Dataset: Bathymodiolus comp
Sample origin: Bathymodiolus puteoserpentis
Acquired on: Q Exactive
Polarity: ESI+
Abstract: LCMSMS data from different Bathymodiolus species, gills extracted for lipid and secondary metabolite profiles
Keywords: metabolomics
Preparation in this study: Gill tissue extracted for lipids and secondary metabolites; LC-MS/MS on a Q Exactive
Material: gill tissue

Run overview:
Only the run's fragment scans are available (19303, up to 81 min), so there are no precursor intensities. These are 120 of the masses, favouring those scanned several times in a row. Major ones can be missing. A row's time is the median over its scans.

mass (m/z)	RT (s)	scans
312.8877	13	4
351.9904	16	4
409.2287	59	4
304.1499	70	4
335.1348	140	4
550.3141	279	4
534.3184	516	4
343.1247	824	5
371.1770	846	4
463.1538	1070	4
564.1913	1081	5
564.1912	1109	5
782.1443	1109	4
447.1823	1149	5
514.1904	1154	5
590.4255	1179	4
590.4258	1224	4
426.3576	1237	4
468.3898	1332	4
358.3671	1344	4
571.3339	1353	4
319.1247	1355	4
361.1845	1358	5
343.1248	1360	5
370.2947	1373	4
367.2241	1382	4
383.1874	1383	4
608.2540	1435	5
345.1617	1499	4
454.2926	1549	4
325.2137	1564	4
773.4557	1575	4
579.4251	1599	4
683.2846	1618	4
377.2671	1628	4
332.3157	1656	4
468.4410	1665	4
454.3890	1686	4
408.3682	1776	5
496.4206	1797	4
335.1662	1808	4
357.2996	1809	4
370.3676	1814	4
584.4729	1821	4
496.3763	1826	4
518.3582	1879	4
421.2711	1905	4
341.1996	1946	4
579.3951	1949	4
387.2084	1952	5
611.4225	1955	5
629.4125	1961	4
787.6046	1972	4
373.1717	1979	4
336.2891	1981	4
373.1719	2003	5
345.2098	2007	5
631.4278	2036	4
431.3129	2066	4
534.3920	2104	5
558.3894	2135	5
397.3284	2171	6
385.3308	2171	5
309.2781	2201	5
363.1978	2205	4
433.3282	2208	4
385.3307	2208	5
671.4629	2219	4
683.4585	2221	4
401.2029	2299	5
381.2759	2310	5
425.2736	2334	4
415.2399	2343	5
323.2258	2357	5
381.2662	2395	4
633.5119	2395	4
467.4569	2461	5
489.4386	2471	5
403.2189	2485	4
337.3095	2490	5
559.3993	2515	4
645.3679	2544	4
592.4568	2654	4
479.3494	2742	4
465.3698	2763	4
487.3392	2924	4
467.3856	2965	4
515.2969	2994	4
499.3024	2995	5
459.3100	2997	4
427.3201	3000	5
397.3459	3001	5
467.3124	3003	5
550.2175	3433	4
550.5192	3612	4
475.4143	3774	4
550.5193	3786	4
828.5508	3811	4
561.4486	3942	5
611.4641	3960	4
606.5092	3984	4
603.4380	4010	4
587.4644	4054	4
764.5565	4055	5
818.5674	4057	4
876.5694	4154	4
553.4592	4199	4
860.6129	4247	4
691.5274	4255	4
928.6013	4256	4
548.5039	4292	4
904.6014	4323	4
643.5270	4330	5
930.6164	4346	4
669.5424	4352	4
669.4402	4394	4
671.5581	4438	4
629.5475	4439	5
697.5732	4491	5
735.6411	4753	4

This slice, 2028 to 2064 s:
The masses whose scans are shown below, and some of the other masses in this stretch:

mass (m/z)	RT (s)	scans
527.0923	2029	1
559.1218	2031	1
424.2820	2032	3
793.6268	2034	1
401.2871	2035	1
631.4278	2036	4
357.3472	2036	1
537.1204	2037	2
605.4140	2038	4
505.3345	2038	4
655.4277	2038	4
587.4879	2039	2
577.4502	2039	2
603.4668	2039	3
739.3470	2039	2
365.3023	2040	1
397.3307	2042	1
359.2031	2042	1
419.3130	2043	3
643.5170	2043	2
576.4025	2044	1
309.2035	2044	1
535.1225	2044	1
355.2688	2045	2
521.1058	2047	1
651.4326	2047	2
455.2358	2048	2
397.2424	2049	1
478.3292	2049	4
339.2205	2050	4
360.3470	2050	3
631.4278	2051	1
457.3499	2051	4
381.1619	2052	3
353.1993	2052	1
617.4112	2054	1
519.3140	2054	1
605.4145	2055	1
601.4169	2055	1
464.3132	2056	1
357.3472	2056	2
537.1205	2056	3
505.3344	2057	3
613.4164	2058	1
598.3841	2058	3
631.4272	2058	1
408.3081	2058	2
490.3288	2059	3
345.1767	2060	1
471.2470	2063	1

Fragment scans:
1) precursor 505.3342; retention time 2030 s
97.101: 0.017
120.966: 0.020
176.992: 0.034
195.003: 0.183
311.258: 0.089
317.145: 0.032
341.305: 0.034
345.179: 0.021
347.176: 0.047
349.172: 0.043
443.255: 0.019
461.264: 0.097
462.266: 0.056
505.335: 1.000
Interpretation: Ion formula probably C24H50NaO9+. Another ion of the same compound would help confirm this.

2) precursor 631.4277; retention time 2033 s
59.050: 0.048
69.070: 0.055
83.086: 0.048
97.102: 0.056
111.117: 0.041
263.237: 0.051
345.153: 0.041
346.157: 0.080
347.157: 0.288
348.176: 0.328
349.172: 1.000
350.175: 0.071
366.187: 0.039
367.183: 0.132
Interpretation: Fragments with one fitting formula: 97.102 C7H13+, 69.070 C5H9+. No confident formula. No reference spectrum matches.

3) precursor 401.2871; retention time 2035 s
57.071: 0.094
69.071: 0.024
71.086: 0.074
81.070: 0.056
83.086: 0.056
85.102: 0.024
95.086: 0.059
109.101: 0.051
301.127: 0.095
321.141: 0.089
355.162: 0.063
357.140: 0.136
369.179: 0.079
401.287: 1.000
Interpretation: Ion formula probably C18H37N6O4+. The call may need more than this one scan.

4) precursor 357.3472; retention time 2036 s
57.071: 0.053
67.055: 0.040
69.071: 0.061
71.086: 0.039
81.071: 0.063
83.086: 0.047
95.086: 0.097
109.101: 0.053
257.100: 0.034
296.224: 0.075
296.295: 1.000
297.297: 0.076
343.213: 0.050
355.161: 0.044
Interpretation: Ion formula probably C21H45N2O2+.
Peak assignments: 296.295 C19H38NO+ (loss of C2H7NO); 109.101 C8H13+; 95.086 C7H11+; 83.086 C6H11+; 81.071 C6H9+; 69.071 C5H9+; 57.071 C4H9+
Chance of each structure for C21H44N2O2 [M+H]+: 25% 3-(hexadecanoylamino)-N,N-dimethylpropan-1-amine oxide, CCCCCCCCCCCCCCCC(=O)NCCC[N+](C)(C)[O-]; 75% other

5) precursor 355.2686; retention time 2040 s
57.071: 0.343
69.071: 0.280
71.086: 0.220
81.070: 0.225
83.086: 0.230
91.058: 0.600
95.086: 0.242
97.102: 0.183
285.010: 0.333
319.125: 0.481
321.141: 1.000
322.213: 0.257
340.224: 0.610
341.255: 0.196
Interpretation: Fragments with one fitting formula: 97.102 C7H13+, 95.086 C7H11+, 83.086 C6H11+, 81.070 C6H9+, 71.086 C5H11+, 69.071 C5H9+. No confident formula. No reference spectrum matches.

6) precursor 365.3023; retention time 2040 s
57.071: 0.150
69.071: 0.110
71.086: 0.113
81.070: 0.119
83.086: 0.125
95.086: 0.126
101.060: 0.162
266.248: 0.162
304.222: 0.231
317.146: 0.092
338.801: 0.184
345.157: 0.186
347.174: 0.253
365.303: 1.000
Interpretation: Ion formula probably C21H42NaO3+.

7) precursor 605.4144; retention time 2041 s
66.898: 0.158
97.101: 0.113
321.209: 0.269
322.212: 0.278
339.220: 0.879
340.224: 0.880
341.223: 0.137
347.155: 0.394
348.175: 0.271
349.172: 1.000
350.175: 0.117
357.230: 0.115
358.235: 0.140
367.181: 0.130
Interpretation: Fragments with one fitting formula: 97.101 C7H13+. No confident formula. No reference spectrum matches.

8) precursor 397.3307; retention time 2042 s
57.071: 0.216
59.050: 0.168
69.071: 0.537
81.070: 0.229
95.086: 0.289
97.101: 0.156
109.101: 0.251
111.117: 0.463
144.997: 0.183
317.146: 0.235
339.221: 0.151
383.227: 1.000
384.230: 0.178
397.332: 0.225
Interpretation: Ion C24H45O4+, likely [M+H]+ of C24H44O4; structure open.
Peak assignments: 397.332 C24H45O4+ (precursor); 111.117 C8H15+; 109.101 C8H13+; 97.101 C7H13+; 95.086 C7H11+; 81.070 C6H9+; 69.071 C5H9+; 59.050 C3H7O+; 57.071 C4H9+

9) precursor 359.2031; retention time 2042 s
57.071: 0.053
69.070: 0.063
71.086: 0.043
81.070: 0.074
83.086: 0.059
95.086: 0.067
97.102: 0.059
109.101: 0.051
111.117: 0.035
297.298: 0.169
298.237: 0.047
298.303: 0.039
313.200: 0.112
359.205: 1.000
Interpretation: Fragments with one fitting formula: 111.117 C8H15+, 109.101 C8H13+, 97.102 C7H13+, 95.086 C7H11+, 83.086 C6H11+, 81.070 C6H9+, 71.086 C5H11+, 69.070 C5H9+. No confident formula. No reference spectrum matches.

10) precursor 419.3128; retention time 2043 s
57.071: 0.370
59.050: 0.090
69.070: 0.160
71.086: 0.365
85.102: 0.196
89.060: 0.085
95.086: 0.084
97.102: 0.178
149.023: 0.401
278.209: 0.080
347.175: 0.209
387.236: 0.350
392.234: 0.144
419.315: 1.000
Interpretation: Fragments with one fitting formula: 97.102 C7H13+, 95.086 C7H11+, 89.060 C4H9O2+, 85.102 C6H13+, 71.086 C5H11+, 69.070 C5H9+, 59.050 C3H7O+. Often a marker: 89.060 (polyethylene glycol unit); isomers are possible. No confident formula. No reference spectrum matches.

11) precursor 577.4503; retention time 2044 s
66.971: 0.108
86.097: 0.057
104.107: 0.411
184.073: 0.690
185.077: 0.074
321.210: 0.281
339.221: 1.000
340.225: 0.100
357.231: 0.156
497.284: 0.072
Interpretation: Fragments with one fitting formula: 104.107 C5H14NO+, 86.097 C5H12N+. Often a marker: 104.107 (choline); isomers are possible. No confident formula. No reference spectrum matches.

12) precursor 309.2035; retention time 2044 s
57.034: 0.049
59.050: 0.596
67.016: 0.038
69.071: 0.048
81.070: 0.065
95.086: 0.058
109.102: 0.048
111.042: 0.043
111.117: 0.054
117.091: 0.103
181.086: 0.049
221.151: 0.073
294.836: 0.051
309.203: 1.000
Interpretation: Ion C16H30NaO4+, likely [M+Na]+ of C16H30O4; structure open.
Peak assignments: 309.203 C16H30NaO4+ (precursor); 221.151 C12H22NaO2+ (loss of C4H8O2); 117.091 C6H13O2+ (loss of C10H17NaO2); 111.117 C8H15+ (loss of C8H15NaO4); 111.042 C4H8NaO2+ (loss of C12H22O2); 109.102 C8H13+; 95.086 C7H11+; 81.070 C6H9+; 69.071 C5H9+; 67.016 C2H4NaO+; 59.050 C3H7O+; 57.034 C3H5O+
Chance of each structure for C16H30O4 [M+Na]+: 16% 3-butanoyloxydodecanoic acid, CCCCCCCCCC(CC(=O)O)OC(=O)CCC; 3% CCCCCCCCCCC(OC(=O)CCC)C(=O)O (in silico); 81% other

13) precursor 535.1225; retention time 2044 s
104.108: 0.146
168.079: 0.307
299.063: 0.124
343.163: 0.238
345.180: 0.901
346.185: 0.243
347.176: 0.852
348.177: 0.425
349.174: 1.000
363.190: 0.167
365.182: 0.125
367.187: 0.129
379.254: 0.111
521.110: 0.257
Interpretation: Fragments with one fitting formula: 104.108 C5H14NO+. No confident formula. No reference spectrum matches.

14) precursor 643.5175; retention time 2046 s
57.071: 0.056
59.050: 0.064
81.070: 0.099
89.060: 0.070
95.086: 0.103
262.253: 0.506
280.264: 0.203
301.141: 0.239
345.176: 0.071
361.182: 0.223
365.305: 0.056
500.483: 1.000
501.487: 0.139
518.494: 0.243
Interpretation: [M+H]+ of C36H71N2O5P; a weak lead is CCCCCCCCCC=CCCC=CC(O)C(COP(=O)(O)CCN)NC(=O)CCCCCCCCCCCCCCC or something close to it.
Peak assignments: 518.494 C34H64NO2+ (loss of C2H8NO3P); 500.483 C34H62NO+; 280.264 C18H34NO+; 262.253 C18H32N+; 95.086 C7H11+; 81.070 C6H9+; 59.050 C3H7O+; 57.071 C4H9+
Chance of each structure for C36H71N2O5P [M+H]+: 37% CCCCCCCCCC=CCCC=CC(O)C(COP(=O)(O)CCN)NC(=O)CCCCCCCCCCCCCCC; 63% other

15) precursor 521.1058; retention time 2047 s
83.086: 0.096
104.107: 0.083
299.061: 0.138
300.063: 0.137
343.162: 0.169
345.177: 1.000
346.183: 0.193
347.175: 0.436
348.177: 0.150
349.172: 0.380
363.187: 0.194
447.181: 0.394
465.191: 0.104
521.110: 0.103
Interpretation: Fragments with one fitting formula: 104.107 C5H14NO+, 83.086 C6H11+. No confident formula. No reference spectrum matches.

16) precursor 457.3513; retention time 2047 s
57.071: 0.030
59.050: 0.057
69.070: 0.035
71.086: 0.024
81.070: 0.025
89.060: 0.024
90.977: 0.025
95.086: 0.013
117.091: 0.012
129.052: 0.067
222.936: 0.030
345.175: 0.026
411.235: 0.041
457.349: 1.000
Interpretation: Fragments with one fitting formula: 117.091 C6H13O2+, 95.086 C7H11+, 89.060 C4H9O2+, 81.070 C6H9+, 71.086 C5H11+, 69.070 C5H9+, 59.050 C3H7O+, 57.071 C4H9+. Often a marker: 89.060 (polyethylene glycol unit); isomers are possible. No confident formula. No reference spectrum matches.

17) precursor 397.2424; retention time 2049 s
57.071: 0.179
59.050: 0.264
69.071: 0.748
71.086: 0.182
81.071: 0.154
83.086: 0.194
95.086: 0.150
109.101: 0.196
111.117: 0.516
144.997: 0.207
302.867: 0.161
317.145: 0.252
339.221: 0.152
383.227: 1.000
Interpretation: Fragments with one fitting formula: 111.117 C8H15+, 109.101 C8H13+, 95.086 C7H11+, 83.086 C6H11+, 81.071 C6H9+, 71.086 C5H11+, 69.071 C5H9+. Candidate ion formulas, none certain: C18H37O9+ 0.48. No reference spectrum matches.

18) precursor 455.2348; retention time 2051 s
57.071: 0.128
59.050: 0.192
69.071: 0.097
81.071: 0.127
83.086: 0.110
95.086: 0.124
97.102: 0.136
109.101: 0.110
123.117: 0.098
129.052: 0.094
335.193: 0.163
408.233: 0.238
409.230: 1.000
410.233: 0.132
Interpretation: Precursor loses CH2O2 to 409.230. Fragments with one fitting formula: 123.117 C9H15+, 109.101 C8H13+, 97.102 C7H13+, 95.086 C7H11+, 83.086 C6H11+, 81.071 C6H9+, 69.071 C5H9+. No confident formula. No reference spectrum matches.

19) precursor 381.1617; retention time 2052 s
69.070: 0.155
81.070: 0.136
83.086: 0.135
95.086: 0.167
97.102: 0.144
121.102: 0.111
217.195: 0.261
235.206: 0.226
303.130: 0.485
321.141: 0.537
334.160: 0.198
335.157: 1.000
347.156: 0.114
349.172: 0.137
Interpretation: Precursor loses CH2O2 to 335.157, C2H4O2 to 321.141. Fragments with one fitting formula: 121.102 C9H13+, 97.102 C7H13+, 95.086 C7H11+, 83.086 C6H11+, 81.070 C6H9+, 69.070 C5H9+. Candidate ion formulas, none certain: C13H25N4O9+ 0.24; C22H22FN2O3+ 0.14. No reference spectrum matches.

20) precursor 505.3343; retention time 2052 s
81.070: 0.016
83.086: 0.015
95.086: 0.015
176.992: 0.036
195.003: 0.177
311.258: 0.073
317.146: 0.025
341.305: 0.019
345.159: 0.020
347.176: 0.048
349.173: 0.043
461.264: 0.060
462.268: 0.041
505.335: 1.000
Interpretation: Ion formula probably C24H50NaO9+. Another ion of the same compound would help confirm this.

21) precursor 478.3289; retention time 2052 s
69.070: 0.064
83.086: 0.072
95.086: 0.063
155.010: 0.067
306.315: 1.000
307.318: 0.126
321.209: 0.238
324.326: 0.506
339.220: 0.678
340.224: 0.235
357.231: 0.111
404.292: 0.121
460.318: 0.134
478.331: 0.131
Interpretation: Fragments with one fitting formula: 95.086 C7H11+, 83.086 C6H11+, 69.070 C5H9+. No confident formula. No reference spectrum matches.

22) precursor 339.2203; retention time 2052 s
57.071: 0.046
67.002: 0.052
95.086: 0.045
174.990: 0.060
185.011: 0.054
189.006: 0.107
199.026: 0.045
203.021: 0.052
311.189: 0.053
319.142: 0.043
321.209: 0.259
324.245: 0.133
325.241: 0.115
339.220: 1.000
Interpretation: Precursor loses C2H4 to 311.189. Fragments with one fitting formula: 95.086 C7H11+. No confident formula. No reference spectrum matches.

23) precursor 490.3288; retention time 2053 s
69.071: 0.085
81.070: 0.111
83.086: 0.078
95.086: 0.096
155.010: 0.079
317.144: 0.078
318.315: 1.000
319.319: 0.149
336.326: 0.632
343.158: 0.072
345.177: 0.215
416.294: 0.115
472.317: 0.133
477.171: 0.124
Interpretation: The ion is C25H49NO6P+.

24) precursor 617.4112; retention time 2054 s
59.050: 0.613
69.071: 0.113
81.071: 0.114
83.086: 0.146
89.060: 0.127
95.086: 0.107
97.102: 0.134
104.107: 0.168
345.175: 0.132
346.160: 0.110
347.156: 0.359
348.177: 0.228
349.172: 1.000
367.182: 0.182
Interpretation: Fragments with one fitting formula: 104.107 C5H14NO+, 97.102 C7H13+, 95.086 C7H11+, 89.060 C4H9O2+, 83.086 C6H11+, 81.071 C6H9+, 69.071 C5H9+. Often a marker: 104.107 (choline); isomers are possible. No confident formula. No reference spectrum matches.

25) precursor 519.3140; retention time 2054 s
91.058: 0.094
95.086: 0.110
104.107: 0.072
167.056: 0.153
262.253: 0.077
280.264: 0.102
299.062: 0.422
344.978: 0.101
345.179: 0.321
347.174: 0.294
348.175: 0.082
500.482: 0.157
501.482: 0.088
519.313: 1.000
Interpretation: Fragments with one fitting formula: 104.107 C5H14NO+, 95.086 C7H11+. Often a marker: 104.107 (choline); isomers are possible. No confident formula. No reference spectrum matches.

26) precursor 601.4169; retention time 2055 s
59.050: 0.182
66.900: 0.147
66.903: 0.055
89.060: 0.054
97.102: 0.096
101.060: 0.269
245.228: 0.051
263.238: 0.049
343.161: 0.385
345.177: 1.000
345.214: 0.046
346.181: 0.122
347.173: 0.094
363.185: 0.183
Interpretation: Fragments with one fitting formula: 101.060 C5H9O2+, 97.102 C7H13+, 89.060 C4H9O2+, 59.050 C3H7O+. Candidate ion formulas, none certain: C29H61O12+ 0.09. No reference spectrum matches.

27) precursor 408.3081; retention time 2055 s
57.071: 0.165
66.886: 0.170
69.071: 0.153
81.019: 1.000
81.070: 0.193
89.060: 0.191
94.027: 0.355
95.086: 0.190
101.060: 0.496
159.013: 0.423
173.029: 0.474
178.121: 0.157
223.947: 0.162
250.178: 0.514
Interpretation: Fragments with one fitting formula: 101.060 C5H9O2+, 95.086 C7H11+, 89.060 C4H9O2+, 81.070 C6H9+. Often a marker: 89.060 (polyethylene glycol unit); isomers are possible. No confident formula. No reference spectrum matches.

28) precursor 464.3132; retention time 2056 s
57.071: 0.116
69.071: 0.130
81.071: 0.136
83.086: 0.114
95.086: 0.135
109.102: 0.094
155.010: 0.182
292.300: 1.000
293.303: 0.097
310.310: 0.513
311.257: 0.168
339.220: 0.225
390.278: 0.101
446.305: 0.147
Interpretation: Probably LPE O-18:2, C23H46NO6P, as [M+H]+.
Peak assignments: 446.305 C23H45NO5P+ (loss of H2O); 390.278 C20H41NO4P+ (loss of C3H6O2); 292.300 C20H38N+ (loss of C3H9O6P); 155.010 C3H8O5P+; 109.102 C8H13+; 95.086 C7H11+; 83.086 C6H11+; 81.071 C6H9+; 69.071 C5H9+; 57.071 C4H9+

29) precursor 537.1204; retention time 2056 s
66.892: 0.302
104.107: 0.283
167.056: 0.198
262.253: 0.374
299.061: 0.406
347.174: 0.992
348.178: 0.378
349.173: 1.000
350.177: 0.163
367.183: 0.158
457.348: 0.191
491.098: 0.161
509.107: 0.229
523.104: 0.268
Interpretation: Fragments with one fitting formula: 104.107 C5H14NO+. Often a marker: 104.107 (choline); isomers are possible. No confident formula. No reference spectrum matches.

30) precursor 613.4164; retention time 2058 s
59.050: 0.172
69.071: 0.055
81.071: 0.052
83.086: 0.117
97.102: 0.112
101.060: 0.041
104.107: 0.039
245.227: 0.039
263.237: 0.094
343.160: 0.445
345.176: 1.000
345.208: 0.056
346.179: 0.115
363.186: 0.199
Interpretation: Fragments with one fitting formula: 97.102 C7H13+, 83.086 C6H11+, 81.071 C6H9+, 69.071 C5H9+, 59.050 C3H7O+. No confident formula. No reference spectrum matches.

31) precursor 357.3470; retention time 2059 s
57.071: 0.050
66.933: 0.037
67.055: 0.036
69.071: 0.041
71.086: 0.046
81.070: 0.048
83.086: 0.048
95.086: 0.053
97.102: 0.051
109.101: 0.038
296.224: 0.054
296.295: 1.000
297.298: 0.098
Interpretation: Ion formula probably C21H45N2O2+.
Peak assignments: 296.295 C19H38NO+ (loss of C2H7NO); 97.102 C7H13+; 95.086 C7H11+; 83.086 C6H11+; 81.070 C6H9+; 71.086 C5H11+; 69.071 C5H9+; 57.071 C4H9+
Chance of each structure for C21H44N2O2 [M+H]+: 25% 3-(hexadecanoylamino)-N,N-dimethylpropan-1-amine oxide, CCCCCCCCCCCCCCCC(=O)NCCC[N+](C)(C)[O-]; 75% other

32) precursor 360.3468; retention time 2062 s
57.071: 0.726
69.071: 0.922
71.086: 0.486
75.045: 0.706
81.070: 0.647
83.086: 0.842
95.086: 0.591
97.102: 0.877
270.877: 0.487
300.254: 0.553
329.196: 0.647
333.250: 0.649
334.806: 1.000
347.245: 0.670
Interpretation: Ion C21H46NO3+, likely [M+NH4]+ of C21H42O3; structure open.
Peak assignments: 97.102 C7H13+; 95.086 C7H11+; 83.086 C6H11+; 81.070 C6H9+; 75.045 C3H7O2+; 71.086 C5H11+; 69.071 C5H9+; 57.071 C4H9+

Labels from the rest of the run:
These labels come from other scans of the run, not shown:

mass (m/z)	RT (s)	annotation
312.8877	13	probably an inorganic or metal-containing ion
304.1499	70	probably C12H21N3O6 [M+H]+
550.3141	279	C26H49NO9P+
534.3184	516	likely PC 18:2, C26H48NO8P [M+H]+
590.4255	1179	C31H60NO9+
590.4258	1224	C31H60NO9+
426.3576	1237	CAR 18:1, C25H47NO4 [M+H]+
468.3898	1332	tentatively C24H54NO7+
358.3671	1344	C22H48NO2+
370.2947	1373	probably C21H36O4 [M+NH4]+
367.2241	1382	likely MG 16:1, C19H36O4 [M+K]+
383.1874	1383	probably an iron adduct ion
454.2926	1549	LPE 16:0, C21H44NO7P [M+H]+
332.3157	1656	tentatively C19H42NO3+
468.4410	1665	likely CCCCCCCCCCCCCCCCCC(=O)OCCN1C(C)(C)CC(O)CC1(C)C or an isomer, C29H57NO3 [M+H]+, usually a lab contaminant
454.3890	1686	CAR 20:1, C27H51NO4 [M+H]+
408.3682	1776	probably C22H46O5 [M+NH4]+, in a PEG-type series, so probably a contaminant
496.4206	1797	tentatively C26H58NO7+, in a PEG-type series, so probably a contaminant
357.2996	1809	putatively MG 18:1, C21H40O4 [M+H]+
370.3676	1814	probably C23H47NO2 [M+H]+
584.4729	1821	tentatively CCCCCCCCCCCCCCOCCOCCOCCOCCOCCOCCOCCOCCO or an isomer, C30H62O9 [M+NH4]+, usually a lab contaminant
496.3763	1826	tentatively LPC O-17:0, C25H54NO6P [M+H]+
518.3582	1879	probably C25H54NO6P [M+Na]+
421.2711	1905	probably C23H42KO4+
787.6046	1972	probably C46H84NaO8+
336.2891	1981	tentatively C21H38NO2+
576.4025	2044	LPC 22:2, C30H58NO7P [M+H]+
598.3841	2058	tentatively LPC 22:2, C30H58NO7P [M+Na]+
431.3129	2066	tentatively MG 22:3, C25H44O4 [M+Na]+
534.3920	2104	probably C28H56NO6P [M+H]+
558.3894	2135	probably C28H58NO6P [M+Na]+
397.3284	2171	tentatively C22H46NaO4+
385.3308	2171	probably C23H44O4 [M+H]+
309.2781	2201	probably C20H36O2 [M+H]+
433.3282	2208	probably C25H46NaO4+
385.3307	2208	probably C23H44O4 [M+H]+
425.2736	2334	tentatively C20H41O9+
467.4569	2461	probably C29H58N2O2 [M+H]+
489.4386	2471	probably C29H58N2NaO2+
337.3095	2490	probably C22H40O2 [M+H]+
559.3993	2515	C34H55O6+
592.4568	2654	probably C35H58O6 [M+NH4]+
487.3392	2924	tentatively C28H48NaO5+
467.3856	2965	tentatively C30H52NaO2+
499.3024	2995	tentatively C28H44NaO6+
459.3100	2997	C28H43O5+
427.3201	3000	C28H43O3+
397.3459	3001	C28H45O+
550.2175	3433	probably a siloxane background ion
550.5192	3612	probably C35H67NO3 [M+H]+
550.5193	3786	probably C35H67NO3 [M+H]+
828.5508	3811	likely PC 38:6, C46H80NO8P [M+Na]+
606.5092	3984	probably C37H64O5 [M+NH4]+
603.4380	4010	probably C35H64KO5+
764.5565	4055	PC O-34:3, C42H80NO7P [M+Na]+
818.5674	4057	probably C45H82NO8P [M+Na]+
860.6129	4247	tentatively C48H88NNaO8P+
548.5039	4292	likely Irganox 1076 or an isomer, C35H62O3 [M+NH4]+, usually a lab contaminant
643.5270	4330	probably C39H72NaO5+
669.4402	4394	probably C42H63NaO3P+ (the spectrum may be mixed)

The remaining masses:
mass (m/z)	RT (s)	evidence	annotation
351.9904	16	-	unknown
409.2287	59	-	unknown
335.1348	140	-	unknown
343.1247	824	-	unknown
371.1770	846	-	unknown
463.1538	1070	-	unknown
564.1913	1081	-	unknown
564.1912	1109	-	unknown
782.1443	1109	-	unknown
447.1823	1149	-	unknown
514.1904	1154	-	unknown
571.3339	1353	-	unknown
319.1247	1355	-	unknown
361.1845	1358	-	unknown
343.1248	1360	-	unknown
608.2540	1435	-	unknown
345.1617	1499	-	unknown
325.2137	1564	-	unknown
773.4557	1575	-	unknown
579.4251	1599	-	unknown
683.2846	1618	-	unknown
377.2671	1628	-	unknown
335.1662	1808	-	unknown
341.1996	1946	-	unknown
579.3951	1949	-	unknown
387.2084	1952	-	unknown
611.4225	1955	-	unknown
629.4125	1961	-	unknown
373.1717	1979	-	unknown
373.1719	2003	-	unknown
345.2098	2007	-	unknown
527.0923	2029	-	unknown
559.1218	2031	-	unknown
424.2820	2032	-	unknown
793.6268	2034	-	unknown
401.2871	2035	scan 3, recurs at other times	tentatively C18H37N6O4+ (perhaps background, or a peak's tail)
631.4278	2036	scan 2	unknown
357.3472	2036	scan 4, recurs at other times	tentatively C21H45N2O2+ (perhaps background, or a peak's tail)
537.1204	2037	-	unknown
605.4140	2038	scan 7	unknown
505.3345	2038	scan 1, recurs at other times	tentatively C24H50NaO9+ (perhaps background, or a peak's tail)
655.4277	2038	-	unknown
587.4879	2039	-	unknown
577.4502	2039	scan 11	unknown
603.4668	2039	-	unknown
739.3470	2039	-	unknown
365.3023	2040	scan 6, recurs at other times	tentatively C21H42NaO3+ (perhaps background, or a peak's tail)
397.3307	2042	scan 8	probably C24H44O4 [M+H]+
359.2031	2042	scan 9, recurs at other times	unknown (perhaps background, or a peak's tail)
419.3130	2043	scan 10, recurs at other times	unknown (perhaps background, or a peak's tail)
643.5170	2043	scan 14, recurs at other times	tentatively CCCCCCCCCC=CCCC=CC(O)C(COP(=O)(O)CCN)NC(=O)CCCCCCCCCCCCCCC or an isomer, C36H71N2O5P [M+H]+ (perhaps background, or a peak's tail)
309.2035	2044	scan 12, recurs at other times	probably C16H30O4 [M+Na]+ (perhaps background, or a peak's tail)
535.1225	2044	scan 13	unknown
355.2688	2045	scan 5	unknown
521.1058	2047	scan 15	unknown
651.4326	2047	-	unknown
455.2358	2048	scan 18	unknown
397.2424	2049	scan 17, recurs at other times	unknown (perhaps background, or a peak's tail)
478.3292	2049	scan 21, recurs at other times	unknown (perhaps background, or a peak's tail)
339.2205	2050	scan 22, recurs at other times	unknown (perhaps background, or a peak's tail)
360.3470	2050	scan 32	probably C21H42O3 [M+NH4]+
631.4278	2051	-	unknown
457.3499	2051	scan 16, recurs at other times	unknown (perhaps background, or a peak's tail)
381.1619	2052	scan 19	unknown
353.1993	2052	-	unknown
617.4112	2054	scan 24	unknown
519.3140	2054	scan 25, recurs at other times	unknown (perhaps background, or a peak's tail)
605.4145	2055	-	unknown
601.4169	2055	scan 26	unknown
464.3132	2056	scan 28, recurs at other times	likely LPE O-18:2, C23H46NO6P [M+H]+ (perhaps background, or a peak's tail)
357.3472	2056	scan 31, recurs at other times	tentatively C21H45N2O2+ (perhaps background, or a peak's tail)
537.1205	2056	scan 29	unknown
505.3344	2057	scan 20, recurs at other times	tentatively C24H50NaO9+ (perhaps background, or a peak's tail)
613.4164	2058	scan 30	unknown
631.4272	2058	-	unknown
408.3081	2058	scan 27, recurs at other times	unknown (perhaps background, or a peak's tail)
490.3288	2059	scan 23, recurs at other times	probably C25H49NO6P+ (perhaps background, or a peak's tail)
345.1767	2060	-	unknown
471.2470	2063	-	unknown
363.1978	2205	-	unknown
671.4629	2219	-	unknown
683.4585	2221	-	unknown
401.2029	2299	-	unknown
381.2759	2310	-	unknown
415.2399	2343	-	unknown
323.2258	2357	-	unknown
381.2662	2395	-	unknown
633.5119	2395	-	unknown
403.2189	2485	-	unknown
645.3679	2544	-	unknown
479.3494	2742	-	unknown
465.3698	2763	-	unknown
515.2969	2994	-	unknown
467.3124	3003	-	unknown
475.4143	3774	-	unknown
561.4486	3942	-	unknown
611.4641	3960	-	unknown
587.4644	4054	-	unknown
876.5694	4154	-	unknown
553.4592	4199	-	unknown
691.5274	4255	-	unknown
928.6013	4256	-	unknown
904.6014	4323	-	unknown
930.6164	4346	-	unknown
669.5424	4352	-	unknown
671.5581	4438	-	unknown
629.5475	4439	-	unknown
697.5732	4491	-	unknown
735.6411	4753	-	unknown